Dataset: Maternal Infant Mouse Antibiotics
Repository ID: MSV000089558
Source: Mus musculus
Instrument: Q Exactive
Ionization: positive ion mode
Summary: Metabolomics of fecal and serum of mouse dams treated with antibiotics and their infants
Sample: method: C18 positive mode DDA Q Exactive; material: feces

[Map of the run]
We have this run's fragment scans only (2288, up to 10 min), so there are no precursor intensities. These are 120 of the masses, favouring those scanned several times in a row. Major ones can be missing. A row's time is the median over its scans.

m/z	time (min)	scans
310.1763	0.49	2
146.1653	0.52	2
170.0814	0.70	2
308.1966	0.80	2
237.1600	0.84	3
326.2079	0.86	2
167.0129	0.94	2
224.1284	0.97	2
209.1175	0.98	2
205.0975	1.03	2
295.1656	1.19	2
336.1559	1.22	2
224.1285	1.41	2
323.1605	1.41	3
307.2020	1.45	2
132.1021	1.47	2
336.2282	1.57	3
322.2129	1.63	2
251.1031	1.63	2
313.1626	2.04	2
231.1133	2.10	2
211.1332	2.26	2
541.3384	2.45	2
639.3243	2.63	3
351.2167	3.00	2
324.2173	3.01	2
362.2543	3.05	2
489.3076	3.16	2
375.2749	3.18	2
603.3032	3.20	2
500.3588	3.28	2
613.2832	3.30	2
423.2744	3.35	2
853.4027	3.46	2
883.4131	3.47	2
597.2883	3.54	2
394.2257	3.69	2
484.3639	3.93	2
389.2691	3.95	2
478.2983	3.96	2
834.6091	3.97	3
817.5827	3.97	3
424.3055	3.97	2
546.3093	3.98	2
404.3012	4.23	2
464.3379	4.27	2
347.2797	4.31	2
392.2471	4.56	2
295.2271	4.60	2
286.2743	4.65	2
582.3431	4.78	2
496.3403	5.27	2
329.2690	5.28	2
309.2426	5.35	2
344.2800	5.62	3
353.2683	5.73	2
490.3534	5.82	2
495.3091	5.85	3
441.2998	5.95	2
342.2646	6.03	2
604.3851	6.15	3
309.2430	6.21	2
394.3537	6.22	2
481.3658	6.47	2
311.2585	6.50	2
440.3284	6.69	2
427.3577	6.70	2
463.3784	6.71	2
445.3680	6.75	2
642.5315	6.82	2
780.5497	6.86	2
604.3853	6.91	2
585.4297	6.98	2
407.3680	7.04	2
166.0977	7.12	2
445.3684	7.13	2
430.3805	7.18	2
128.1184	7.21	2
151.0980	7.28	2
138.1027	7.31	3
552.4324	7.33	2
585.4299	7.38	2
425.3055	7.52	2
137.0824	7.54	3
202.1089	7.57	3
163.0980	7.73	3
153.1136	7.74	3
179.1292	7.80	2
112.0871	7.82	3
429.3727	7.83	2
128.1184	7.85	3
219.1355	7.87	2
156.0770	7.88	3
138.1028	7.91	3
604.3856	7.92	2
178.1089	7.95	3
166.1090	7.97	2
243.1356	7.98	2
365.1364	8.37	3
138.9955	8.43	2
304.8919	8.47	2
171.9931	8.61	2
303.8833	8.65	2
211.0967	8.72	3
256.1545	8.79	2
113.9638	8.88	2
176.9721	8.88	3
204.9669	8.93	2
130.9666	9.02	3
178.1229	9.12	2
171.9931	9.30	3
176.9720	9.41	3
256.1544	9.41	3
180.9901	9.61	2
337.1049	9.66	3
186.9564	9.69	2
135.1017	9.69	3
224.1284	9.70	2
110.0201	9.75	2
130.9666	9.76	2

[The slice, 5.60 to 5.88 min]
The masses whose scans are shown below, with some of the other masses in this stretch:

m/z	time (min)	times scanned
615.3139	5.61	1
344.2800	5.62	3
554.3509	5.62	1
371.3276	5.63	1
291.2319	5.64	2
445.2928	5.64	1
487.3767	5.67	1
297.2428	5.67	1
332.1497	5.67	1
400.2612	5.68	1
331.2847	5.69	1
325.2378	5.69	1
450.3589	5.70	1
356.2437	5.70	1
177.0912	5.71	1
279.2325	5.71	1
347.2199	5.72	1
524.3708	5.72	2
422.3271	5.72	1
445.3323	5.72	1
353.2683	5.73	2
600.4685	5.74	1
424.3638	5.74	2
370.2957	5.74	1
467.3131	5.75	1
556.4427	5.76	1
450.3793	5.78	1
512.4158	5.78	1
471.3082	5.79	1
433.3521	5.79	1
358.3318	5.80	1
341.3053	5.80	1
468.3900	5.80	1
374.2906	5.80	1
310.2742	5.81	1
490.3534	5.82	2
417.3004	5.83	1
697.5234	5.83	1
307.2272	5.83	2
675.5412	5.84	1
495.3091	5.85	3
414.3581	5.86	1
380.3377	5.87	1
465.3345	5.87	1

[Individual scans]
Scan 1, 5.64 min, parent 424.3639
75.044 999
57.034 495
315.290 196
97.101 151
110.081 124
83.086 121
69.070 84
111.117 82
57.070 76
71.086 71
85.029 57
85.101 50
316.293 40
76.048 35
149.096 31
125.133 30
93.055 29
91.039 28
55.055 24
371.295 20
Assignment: C22H50NO6+; most likely C22H46O6 as [M+NH4]+. No structure assigned. Confidence 0.78.
Peak assignments:
- 57.034 C3H5O+
- 57.070 C4H9+
- 69.070 C5H9+
- 71.086 C5H11+
- 75.044 C3H7O2+
- 83.086 C6H11+
- 85.029 C4H5O2+
- 85.101 C6H13+
- 97.101 C7H13+
- 111.117 C8H15+
- 315.290 C19H39O3+
Candidates for C22H46O6 [M+NH4]+, with the chance of each:
- 3-[16-(2,3-dihydroxypropoxy)hexadecoxy]propane-1,2-diol, OCC(O)COCCCCCCCCCCCCCCCCOCC(O)CO 0.26
- other 0.74

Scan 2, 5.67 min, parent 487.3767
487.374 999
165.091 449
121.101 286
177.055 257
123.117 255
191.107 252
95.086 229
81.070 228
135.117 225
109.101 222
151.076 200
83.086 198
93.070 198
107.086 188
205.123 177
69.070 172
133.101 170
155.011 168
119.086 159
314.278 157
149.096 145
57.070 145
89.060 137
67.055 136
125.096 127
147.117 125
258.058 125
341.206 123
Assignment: Small ions: 165.091 C10H13O2+, 151.076 C9H11O2+, 149.096 C10H13O+, 147.117 C11H15+, 125.096 C8H13O+, 123.117 C9H15+, 119.086 C9H11+, 109.101 C8H13+, 107.086 C8H11+, 95.086 C7H11+, 93.070 C7H9+, 89.060 C4H9O2+, 83.086 C6H11+, 81.070 C6H9+, 69.070 C5H9+, 67.055 C5H7+, 57.070 C4H9+. Often a marker: 89.060 (polyethylene glycol unit); isomers are possible. Formula candidates: C29H52NaO4+ 0.09. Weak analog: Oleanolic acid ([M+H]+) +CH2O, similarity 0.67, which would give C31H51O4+.

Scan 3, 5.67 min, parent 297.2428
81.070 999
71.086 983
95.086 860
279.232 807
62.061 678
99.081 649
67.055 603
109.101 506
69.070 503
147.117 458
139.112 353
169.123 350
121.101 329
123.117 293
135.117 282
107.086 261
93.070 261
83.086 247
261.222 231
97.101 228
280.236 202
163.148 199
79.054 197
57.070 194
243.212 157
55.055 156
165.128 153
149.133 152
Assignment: Composition C18H33O3+; not identified further. Confidence 1.00.
Peak assignments:
- 55.055 C4H7+
- 57.070 C4H9+
- 67.055 C5H7+
- 69.070 C5H9+
- 71.086 C5H11+
- 79.054 C6H7+
- 81.070 C6H9+
- 83.086 C6H11+
- 93.070 C7H9+
- 95.086 C7H11+
- 97.101 C7H13+
- 99.081 C6H11O+
- 107.086 C8H11+
- 109.101 C8H13+
- 123.117 C9H15+
- 139.112 C9H15O+
- 147.117 C11H15+
- 149.133 C11H17+
- 163.148 C12H19+
- 165.128 C11H17O+
- 169.123 C10H17O2+
- 243.212 C18H27+ loss of 3 H2O
- 261.222 C18H29O+ loss of 2 H2O
- 279.232 C18H31O2+ loss of H2O

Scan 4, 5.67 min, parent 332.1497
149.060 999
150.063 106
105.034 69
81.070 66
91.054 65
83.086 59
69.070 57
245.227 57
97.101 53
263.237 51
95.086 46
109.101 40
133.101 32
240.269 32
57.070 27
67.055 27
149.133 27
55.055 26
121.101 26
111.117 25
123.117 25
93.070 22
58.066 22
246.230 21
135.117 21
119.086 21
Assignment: [M+NH4]+ of C18H18O5; probably Diethylene glycol dibenzoate, O=C(OCCOCCOC(=O)c1ccccc1)c1ccccc1 or a near isomer. Confidence 0.82. Likely class: Benzene and substituted derivatives.
Peak assignments:
- 69.070 C5H9+
- 81.070 C6H9+
- 83.086 C6H11+
- 91.054 C7H7+
- 95.086 C7H11+
- 97.101 C7H13+
- 105.034 C7H5O+
- 149.060 C9H9O2+
Candidates for C18H18O5 [M+NH4]+, with the chance of each:
- Diethylene glycol dibenzoate, O=C(OCCOCCOC(=O)c1ccccc1)c1ccccc1 0.45
- other 0.55

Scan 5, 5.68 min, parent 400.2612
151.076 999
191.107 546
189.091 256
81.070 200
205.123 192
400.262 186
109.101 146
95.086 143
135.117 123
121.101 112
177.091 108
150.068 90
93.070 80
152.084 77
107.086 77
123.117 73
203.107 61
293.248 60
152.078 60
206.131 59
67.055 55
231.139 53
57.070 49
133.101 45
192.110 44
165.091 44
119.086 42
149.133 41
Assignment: Formula candidates: C21H39NO4P+ 0.76. If C21H39NO4P+: assigned product ions: 149.133 C11H17+, 123.117 C9H15+, 119.086 C9H11+, 109.101 C8H13+, 107.086 C8H11+, 95.086 C7H11+, 93.070 C7H9+, 81.070 C6H9+, 67.055 C5H7+, 57.070 C4H9+.

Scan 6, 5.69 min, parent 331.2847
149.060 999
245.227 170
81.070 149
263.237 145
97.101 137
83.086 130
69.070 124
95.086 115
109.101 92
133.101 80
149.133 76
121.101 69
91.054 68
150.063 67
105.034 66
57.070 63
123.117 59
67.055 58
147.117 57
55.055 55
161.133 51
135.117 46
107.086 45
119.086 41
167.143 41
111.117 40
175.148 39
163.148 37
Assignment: C19H39O4+; most likely C19H38O4 as [M+H]+. No structure assigned.

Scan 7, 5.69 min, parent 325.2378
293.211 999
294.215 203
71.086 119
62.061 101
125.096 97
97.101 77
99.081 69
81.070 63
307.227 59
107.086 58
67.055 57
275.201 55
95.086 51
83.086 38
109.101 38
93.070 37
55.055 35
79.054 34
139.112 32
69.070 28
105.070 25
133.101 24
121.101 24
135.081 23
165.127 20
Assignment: Tentatively the lipid FA 18:3;O2 methyl ester (C19H32O4, [M+H]+). Confidence 0.66.
Peak assignments:
- 67.055 C5H7+
- 71.086 C5H11+
- 81.070 C6H9+
- 95.086 C7H11+
- 97.101 C7H13+
- 99.081 C6H11O+
- 107.086 C8H11+
- 125.096 C8H13O+
- 275.201 C18H27O2+
- 293.211 C18H29O3+ loss of CH4O
- 307.227 C19H31O3+ loss of H2O

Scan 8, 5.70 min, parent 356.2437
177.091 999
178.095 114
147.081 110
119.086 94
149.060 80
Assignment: [M+NH4]+ of C19H30O5: Piperonyl butoxide, CCCCOCCOCCOCc1cc2c(cc1CCC)OCO2. Confidence 0.92. Likely class: Benzodioxoles.
Peak assignments:
- 119.086 C9H11+
- 147.081 C10H11O+
- 149.060 C9H9O2+
- 177.091 C11H13O2+ (piece *Cc1cc2c(cc1CCC)OCO2)
Candidates for C19H30O5 [M+NH4]+, with the chance of each:
- Piperonyl butoxide, CCCCOCCOCCOCc1cc2c(cc1CCC)OCO2 0.92
- other 0.08

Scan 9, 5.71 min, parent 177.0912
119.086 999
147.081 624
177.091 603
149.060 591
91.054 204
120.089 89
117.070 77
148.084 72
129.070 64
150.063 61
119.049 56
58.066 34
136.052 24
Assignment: Composition C11H13O2+; not identified further. Confidence 1.00. Likely class: Benzodioxoles.
Peak assignments:
- 91.054 C7H7+ loss of C4H6O2
- 117.070 C9H9+ loss of C2H4O2
- 119.049 C8H7O+ loss of C3H6O
- 119.086 C9H11+ loss of C2H2O2
- 129.070 C10H9+ loss of CH4O2
- 147.081 C10H11O+ loss of CH2O
- 149.060 C9H9O2+ loss of C2H4
- 177.091 precursor

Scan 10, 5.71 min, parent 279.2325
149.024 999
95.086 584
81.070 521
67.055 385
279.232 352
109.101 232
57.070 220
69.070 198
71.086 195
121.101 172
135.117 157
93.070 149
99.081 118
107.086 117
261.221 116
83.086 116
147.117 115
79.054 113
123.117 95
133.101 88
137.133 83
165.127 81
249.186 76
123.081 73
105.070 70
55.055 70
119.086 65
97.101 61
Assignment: Composition C18H31O2+; not identified further. Confidence 1.00. Likely class: Fatty Acyls. Possibly formed in the source.
Peak assignments:
- 55.055 C4H7+
- 57.070 C4H9+
- 67.055 C5H7+
- 69.070 C5H9+
- 71.086 C5H11+
- 79.054 C6H7+
- 81.070 C6H9+
- 83.086 C6H11+
- 93.070 C7H9+
- 95.086 C7H11+
- 97.101 C7H13+
- 99.081 C6H11O+
- 105.070 C8H9+
- 107.086 C8H11+
- 109.101 C8H13+
- 119.086 C9H11+
- 123.081 C8H11O+
- 123.117 C9H15+
- 137.133 C10H17+
- 147.117 C11H15+
- 165.127 C11H17O+
- 249.186 C16H25O2+ loss of C2H6
- 261.221 C18H29O+ loss of H2O
- 279.232 precursor

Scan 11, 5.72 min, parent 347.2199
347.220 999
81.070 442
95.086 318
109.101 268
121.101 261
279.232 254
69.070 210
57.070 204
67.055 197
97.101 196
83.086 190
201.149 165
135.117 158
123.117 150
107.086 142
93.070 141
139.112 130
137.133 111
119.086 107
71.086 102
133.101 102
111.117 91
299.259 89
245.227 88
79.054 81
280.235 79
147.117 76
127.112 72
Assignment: Elutes with scan 7, and the two masses fit one molecule, C19H32O4, as [M+H]+ there and [M+Na]+ here. That would make the ion C19H32NaO4+.
Peak assignments:
- 57.070 C4H9+
- 67.055 C5H7+
- 69.070 C5H9+
- 71.086 C5H11+
- 79.054 C6H7+
- 81.070 C6H9+
- 83.086 C6H11+
- 93.070 C7H9+
- 95.086 C7H11+
- 97.101 C7H13+
- 107.086 C8H11+
- 109.101 C8H13+
- 111.117 C8H15+
- 119.086 C9H11+
- 123.117 C9H15+
- 127.112 C8H15O+
- 137.133 C10H17+
- 139.112 C9H15O+
- 147.117 C11H15+
- 201.149 C11H21O3+
- 245.227 C18H29+
- 279.232 C18H31O2+ loss of CHNaO2
- 347.220 precursor

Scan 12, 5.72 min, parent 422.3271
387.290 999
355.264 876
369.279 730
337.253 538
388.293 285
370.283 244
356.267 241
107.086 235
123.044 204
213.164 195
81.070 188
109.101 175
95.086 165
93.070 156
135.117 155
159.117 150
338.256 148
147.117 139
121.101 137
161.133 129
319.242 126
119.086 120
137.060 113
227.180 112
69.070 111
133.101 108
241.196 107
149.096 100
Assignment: C25H44NO4+; most likely C25H40O4 as [M+NH4]+. No structure assigned. Confidence 0.97. Likely class: Steroids and steroid derivatives.
Peak assignments:
- 69.070 C5H9+
- 81.070 C6H9+
- 93.070 C7H9+
- 95.086 C7H11+
- 107.086 C8H11+
- 109.101 C8H13+
- 119.086 C9H11+
- 123.044 C7H7O2+
- 137.060 C8H9O2+
- 147.117 C11H15+
- 149.096 C10H13O+
- 159.117 C12H15+
- 161.133 C12H17+
- 213.164 C16H21+
- 227.180 C17H23+
- 319.242 C24H31+
- 337.253 C24H33O+
- 355.264 C24H35O2+
- 369.279 C25H37O2+ loss of 2 H2O + NH3
- 387.290 C25H39O3+ loss of H2O + NH3
Candidates for C25H40O4 [M+NH4]+, with the chance of each:
- COC(=O)CCC(C)C1CCC2C3CCC4CC(=O)CCC4(C)C3CC(O)C12C 0.23
- COC(=O)CCC(C)C1CCC2C3CCC4CC(O)CCC4(C)C3C3OC3C12C 0.07
- COC(=O)CCC(C)C1CCC2C3CCC4CC(O)CCC4(C)C34OC4CC12C 0.05
- 7b-Hydroxy-3-oxo-5b-cholan-24-oate, COC(=O)CCC(C)C1CCC2C3C(O)CC4CC(=O)CCC4(C)C3CCC12C 0.05
- other 0.60

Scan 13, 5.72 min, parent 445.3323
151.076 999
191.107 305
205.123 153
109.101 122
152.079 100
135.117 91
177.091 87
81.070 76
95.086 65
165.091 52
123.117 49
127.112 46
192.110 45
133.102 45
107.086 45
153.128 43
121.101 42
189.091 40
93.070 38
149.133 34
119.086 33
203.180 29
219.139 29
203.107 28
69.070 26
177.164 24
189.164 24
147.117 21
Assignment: Composition C28H45O4+; not identified further. Confidence 1.00. Likely class: Prenol lipids.
Peak assignments:
- 81.070 C6H9+
- 95.086 C7H11+
- 107.086 C8H11+
- 109.101 C8H13+
- 123.117 C9H15+
- 127.112 C8H15O+
- 151.076 C9H11O2+
- 153.128 C10H17O+
- 165.091 C10H13O2+
- 177.091 C11H13O2+
- 189.091 C12H13O2+
- 191.107 C12H15O2+
- 205.123 C13H17O2+

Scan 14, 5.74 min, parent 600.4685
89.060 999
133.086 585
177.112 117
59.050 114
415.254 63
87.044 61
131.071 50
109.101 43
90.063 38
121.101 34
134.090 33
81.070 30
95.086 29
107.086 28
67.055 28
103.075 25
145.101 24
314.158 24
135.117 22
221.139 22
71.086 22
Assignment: [M+NH4]+ of C30H62O10; probably Polidocanol, CCCCCCCCCCCCOCCOCCOCCOCCOCCOCCOCCOCCOCCO or a near isomer. Confidence 0.82. Likely class: Organooxygen compounds.
Peak assignments:
- 59.050 C3H7O+
- 87.044 C4H7O2+
- 89.060 C4H9O2+
- 109.101 C8H13+
- 131.071 C6H11O3+
- 177.112 C8H17O4+
- 415.254 C18H39O10+

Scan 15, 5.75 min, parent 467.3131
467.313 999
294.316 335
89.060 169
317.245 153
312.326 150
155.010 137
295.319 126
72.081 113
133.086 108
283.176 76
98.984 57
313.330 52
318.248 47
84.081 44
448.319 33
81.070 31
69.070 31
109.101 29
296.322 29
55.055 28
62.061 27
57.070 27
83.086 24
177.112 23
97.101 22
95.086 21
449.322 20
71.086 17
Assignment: Small ions: 109.101 C8H13+, 97.101 C7H13+, 95.086 C7H11+, 89.060 C4H9O2+, 84.081 C5H10N+, 83.086 C6H11+, 81.070 C6H9+, 72.081 C4H10N+, 71.086 C5H11+, 69.070 C5H9+, 62.061 C2H8NO+, 57.070 C4H9+, 55.055 C4H7+. Often a marker: 89.060 (polyethylene glycol unit); isomers are possible.

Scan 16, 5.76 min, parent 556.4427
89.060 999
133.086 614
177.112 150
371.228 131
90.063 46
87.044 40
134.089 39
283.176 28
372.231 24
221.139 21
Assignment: [M+NH4]+ of C28H58O9; probably Octaethylene glycol monododecyl ether, CCCCCCCCCCCCOCCOCCOCCOCCOCCOCCOCCOCCO or a near isomer. Confidence 0.74. Likely class: Organooxygen compounds.
Peak assignments:
- 87.044 C4H7O2+
- 89.060 C4H9O2+
- 177.112 C8H17O4+
- 371.228 C16H35O9+

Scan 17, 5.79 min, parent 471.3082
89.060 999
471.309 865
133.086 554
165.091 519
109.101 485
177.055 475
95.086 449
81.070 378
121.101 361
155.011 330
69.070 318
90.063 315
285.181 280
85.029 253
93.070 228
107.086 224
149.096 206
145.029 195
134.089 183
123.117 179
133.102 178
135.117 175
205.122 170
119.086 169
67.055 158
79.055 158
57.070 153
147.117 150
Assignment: Best ion formula, uncertain: C24H48KO6+. Another ion of the same compound would help confirm this. Confidence 0.65.
Peak assignments:
- 57.070 C4H9+
- 67.055 C5H7+
- 69.070 C5H9+
- 79.055 C6H7+
- 81.070 C6H9+
- 85.029 C4H5O2+
- 93.070 C7H9+
- 95.086 C7H11+
- 107.086 C8H11+
- 109.101 C8H13+
- 119.086 C9H11+
- 123.117 C9H15+
- 147.117 C11H15+
- 149.096 C10H13O+
- 155.011 C5H8KO3+
- 165.091 C10H13O2+
- 205.122 C13H17O2+
- 471.309 precursor

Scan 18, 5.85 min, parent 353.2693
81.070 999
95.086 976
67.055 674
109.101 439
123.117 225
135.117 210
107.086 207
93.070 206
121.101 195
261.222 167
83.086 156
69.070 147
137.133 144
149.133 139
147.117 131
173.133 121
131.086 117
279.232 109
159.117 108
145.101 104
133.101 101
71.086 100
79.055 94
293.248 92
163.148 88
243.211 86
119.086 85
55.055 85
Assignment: Tentatively the lipid MG 18:3 (C21H36O4, [M+H]+). Confidence 0.56.
Peak assignments:
- 55.055 C4H7+
- 67.055 C5H7+
- 69.070 C5H9+
- 71.086 C5H11+
- 79.055 C6H7+
- 81.070 C6H9+
- 83.086 C6H11+
- 93.070 C7H9+
- 95.086 C7H11+
- 107.086 C8H11+
- 109.101 C8H13+
- 119.086 C9H11+
- 123.117 C9H15+
- 131.086 C10H11+
- 137.133 C10H17+
- 145.101 C11H13+
- 147.117 C11H15+
- 149.133 C11H17+
- 159.117 C12H15+
- 163.148 C12H19+
- 173.133 C13H17+
- 243.211 C18H27+
- 261.222 C18H29O+ loss of C3H8O3
- 279.232 C18H31O2+ loss of C3H6O2
- 293.248 C19H33O2+ loss of C2H4O2

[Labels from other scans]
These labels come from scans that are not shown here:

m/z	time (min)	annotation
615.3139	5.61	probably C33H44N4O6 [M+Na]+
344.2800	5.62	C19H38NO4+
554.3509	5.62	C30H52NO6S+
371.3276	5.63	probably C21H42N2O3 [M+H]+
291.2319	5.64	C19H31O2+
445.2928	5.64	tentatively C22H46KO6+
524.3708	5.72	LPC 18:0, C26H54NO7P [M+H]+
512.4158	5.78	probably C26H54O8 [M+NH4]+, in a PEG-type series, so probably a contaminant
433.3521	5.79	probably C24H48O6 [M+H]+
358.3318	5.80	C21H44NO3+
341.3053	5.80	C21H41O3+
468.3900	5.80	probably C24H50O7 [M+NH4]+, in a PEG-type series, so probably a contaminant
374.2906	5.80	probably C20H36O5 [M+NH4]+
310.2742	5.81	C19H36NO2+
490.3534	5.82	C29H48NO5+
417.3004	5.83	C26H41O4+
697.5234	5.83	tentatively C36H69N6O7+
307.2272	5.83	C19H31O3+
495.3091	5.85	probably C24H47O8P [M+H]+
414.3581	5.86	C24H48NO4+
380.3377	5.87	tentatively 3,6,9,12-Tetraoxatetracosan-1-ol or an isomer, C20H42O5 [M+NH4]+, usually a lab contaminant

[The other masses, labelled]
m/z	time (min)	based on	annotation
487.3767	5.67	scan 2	unlabelled
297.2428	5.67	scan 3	C18H33O3+
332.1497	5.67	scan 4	likely Diethylene glycol dibenzoate or an isomer, C18H18O5 [M+NH4]+, usually a lab contaminant
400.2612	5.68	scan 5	unlabelled
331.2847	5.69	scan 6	probably C19H38O4 [M+H]+
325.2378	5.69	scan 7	tentatively FA 18:3;O2 methyl ester, C19H32O4 [M+H]+
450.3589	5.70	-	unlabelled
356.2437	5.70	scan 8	Piperonyl butoxide, C19H30O5 [M+NH4]+
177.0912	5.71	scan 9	C11H13O2+
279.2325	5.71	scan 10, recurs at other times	C18H31O2+ (perhaps background, or a peak's tail)
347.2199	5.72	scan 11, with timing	probably [M+Na]+ of the molecule that gives 325.2378 (tentatively FA 18:3;O2 methyl ester)
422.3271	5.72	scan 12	probably C25H40O4 [M+NH4]+
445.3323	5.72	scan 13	C28H45O4+
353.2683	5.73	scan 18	tentatively MG 18:3, C21H36O4 [M+H]+
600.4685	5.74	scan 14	likely Polidocanol or an isomer, C30H62O10 [M+NH4]+, usually a lab contaminant
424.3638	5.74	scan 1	probably C22H46O6 [M+NH4]+, in a PEG-type series, so probably a contaminant
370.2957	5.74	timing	probably [M+NH4]+ of the molecule that gives 353.2683 (tentatively MG 18:3)
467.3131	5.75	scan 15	unlabelled
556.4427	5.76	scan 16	likely Octaethylene glycol monododecyl ether or an isomer, C28H58O9 [M+NH4]+, usually a lab contaminant
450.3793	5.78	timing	probably [M+NH4]+ of the molecule that gives 433.3521 (C24H48O6)
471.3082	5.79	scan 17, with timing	probably [M+K]+ of the molecule that gives 433.3521 (C24H48O6)
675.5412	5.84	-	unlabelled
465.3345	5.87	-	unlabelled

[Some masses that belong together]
- At 5.69 min, 2 masses probably come from one molecule, tentatively FA 18:3;O2 methyl ester (C19H32O4): 325.2378 [M+H]+ and 347.2199 [M+Na]+.
- At 5.73 min, 2 masses probably come from one molecule, tentatively MG 18:3 (C21H36O4): 353.2683 [M+H]+ and 370.2957 [M+NH4]+.
- At 5.79 min, 3 masses probably come from one molecule, C24H48O6: 433.3521 [M+H]+, 450.3793 [M+NH4]+ and 471.3082 [M+K]+.